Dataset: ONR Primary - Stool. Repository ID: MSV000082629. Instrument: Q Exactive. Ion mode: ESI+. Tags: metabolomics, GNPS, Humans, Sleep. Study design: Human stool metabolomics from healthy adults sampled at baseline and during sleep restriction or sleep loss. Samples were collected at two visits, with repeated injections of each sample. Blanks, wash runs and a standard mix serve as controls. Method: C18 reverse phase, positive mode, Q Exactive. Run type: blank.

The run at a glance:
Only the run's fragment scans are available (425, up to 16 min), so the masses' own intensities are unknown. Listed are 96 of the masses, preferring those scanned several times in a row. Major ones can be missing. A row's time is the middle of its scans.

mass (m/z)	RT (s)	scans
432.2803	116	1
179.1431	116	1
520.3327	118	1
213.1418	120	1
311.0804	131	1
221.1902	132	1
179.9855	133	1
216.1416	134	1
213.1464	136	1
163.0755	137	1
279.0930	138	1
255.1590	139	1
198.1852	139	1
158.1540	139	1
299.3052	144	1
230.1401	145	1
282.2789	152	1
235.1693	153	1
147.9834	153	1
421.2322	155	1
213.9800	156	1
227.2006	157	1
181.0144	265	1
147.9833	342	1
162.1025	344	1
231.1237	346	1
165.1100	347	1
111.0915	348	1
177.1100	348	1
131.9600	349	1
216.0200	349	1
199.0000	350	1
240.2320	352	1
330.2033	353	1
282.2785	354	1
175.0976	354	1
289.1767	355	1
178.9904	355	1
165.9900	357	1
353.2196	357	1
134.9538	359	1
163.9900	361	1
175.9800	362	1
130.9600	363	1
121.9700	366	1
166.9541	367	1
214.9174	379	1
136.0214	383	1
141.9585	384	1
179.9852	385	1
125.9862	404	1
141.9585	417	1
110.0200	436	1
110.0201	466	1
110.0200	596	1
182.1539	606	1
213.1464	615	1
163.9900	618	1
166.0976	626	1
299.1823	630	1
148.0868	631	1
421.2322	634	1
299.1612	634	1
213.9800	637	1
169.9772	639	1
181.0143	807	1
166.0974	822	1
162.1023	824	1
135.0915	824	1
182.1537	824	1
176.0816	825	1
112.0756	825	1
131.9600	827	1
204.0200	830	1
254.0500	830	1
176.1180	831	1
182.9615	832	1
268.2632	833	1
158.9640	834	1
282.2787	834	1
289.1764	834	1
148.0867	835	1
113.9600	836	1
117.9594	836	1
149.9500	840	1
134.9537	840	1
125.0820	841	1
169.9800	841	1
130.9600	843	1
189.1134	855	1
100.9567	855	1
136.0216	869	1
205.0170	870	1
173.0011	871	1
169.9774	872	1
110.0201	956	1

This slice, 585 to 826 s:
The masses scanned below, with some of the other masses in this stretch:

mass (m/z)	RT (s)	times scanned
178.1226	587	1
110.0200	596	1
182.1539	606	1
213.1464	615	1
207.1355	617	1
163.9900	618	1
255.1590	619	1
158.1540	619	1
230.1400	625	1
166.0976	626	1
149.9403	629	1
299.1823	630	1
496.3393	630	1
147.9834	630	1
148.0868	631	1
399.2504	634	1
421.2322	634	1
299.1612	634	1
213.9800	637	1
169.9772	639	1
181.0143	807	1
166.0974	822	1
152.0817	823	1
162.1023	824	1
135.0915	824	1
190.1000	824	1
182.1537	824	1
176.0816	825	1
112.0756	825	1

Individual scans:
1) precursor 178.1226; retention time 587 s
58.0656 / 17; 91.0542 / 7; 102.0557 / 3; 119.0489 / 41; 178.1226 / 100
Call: Ion formula C11H16NO+; adduct and structure open. Class: Benzene and substituted derivatives.
Candidates for C11H16NO [M]+, with the chance of each:
- (3-formylphenyl)methyl-trimethylazanium, C[N+](C)(C)Cc1cccc(C=O)c1: 0.18
- (2-formylphenyl)methyl-trimethylazanium, C[N+](C)(C)Cc1ccccc1C=O: 0.18
- trimethyl(phenacyl)azanium, C[N+](C)(C)CC(=O)c1ccccc1: 0.16
- (4-formylphenyl)methyl-trimethylazanium, C[N+](C)(C)Cc1ccc(C=O)cc1: 0.04
- something else: 0.44
Fragment ions:
- 58.0656: C3H8N+
- 91.0542: C7H7+ loss of C4H9NO
- 119.0489: C8H7O+ loss of C3H9N
- 178.1226: precursor

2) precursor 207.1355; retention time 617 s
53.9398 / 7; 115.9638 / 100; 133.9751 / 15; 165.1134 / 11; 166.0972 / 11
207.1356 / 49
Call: No confident match or formula.

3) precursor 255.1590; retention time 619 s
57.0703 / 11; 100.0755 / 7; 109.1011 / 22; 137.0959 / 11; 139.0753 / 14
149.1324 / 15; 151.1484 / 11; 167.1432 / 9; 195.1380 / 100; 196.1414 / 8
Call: Likely formula C14H22O4 ([M+H]+, ion C14H23O4+).
Fragment ions:
- 57.0703: C4H9+
- 109.1011: C8H13+
- 137.0959: C9H13O+
- 139.0753: C8H11O2+
- 149.1324: C11H17+
- 151.1484: C11H19+
- 167.1432: C11H19O+ loss of C3H4O3
- 195.1380: C12H19O2+ loss of C2H4O2

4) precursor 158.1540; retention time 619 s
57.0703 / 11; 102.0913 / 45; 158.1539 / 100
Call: Likely formula C9H19NO ([M+H]+, ion C9H20NO+).
Fragment ions:
- 57.0703: C4H9+
- 102.0913: C5H12NO+ loss of C4H8
- 158.1539: precursor

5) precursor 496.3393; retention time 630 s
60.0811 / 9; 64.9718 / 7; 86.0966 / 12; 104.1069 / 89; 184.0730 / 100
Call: LPC 16:0, C24H50NO7P, [M+H]+; lysophosphatidylcholine by its class-specific fragments.
Fragment ions:
- 60.0811: C3H10N+
- 86.0966: C5H12N+
- 104.1069: C5H14NO+
- 184.0730: C5H15NO4P+

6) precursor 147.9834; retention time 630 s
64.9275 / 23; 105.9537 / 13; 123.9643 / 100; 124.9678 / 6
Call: Reads as inorganic or metal-containing ion.

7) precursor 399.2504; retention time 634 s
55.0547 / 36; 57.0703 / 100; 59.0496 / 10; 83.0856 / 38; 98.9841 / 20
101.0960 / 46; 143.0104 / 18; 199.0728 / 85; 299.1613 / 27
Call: Tri(butoxyethyl)phosphate, CCCCOCCOP(=O)(OCCOCCCC)OCCOCCCC or a close isomer (C18H39O7P, [M+H]+).
Candidates for C18H39O7P [M+H]+, with the chance of each:
- Tri(butoxyethyl)phosphate, CCCCOCCOP(=O)(OCCOCCCC)OCCOCCCC: 0.48
- something else: 0.52
Fragment ions:
- 55.0547: C4H7+
- 57.0703: C4H9+
- 59.0496: C3H7O+
- 83.0856: C6H11+
- 98.9841: H4O4P+
- 101.0960: C6H13O+
- 143.0104: C2H8O5P+
- 199.0728: C6H16O5P+
- 299.1613: C12H28O6P+

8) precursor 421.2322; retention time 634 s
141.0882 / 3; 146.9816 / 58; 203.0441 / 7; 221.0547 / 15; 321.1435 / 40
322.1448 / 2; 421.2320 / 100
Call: Comes out with scan 7, and together they fit one molecule, C18H39O7P, as [M+H]+ there and [M+Na]+ here. That would make the ion C18H39NaO7P+.
Fragment ions:
- 141.0882: C6H14NaO2+
- 146.9816: C2H5NaO4P+
- 203.0441: C6H13NaO4P+
- 221.0547: C6H15NaO5P+
- 321.1435: C12H27NaO6P+
- 421.2320: precursor

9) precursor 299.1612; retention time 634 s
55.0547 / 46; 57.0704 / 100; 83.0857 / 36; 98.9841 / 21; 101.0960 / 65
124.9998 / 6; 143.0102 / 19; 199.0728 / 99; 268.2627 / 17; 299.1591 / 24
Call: Level 2: Bis(2-butoxyethyl) hydrogen phosphate | C12H27O6P | [M+H]+ | CCCCOCCOP(=O)(O)OCCOCCCC.
Fragment ions:
- 55.0547: C4H7+
- 57.0704: C4H9+
- 83.0857: C6H11+
- 98.9841: H4O4P+
- 101.0960: C6H13O+
- 143.0102: C2H8O5P+
- 199.0728: C6H16O5P+
- 299.1591: precursor

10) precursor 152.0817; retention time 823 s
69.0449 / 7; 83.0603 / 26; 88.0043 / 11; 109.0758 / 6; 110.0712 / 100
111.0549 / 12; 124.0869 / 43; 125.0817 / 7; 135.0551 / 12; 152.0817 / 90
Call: Ion formula C7H10N3O+; adduct and structure open.
Fragment ions:
- 69.0449: C3H5N2+ loss of C4H5NO
- 83.0603: C4H7N2+ loss of C3H3NO
- 109.0758: C6H9N2+ loss of HNCO
- 110.0712: C5H8N3+ loss of C2H2O
- 111.0549: C5H7N2O+ loss of C2H3N
- 124.0869: C6H10N3+ loss of CO
- 135.0551: C7H7N2O+ loss of NH3
- 152.0817: precursor

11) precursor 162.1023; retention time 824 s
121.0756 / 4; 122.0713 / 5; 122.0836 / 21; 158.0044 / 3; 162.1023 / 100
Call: Likely formula C9H11N3 ([M+H]+, ion C9H12N3+).
Fragment ions:
- 121.0756: C7H9N2+ loss of C2H3N
- 122.0713: C6H8N3+ loss of C3H4
- 122.0836: C7H10N2+•
- 162.1023: precursor

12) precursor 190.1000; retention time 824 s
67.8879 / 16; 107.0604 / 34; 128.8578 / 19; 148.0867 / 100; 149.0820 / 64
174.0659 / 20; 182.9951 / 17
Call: No confident match or formula.

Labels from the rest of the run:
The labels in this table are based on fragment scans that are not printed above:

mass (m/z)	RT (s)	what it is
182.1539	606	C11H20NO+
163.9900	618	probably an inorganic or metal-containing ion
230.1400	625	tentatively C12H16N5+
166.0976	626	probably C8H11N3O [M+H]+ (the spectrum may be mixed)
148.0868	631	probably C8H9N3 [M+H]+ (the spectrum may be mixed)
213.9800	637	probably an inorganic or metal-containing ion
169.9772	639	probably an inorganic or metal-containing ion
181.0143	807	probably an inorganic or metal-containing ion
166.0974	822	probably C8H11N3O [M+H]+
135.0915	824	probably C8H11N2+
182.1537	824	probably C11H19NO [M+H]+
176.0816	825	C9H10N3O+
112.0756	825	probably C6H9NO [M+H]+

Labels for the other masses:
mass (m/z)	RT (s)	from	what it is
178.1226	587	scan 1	C11H16NO+
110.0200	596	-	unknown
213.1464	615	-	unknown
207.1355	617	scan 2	unknown
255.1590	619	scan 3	probably C14H22O4 [M+H]+
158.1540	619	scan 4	probably C9H19NO [M+H]+
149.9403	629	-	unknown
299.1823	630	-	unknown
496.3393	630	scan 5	LPC 16:0, C24H50NO7P [M+H]+
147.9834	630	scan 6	probably an inorganic or metal-containing ion
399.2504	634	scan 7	Tri(butoxyethyl)phosphate or an isomer, C18H39O7P [M+H]+, usually a lab contaminant
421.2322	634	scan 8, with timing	probably [M+Na]+ of the molecule that gives 399.2504 (Tri(butoxyethyl)phosphate or an isomer), usually a lab contaminant
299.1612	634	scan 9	putatively Bis(2-butoxyethyl) hydrogen phosphate, C12H27O6P [M+H]+, usually a lab contaminant
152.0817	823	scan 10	C7H10N3O+
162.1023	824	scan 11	probably C9H11N3 [M+H]+
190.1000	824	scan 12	unknown

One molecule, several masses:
- At 634 s, 2 masses probably come from one molecule, Tri(butoxyethyl)phosphate or an isomer (C18H39O7P), usually a lab contaminant: 399.2504 [M+H]+ and 421.2322 [M+Na]+.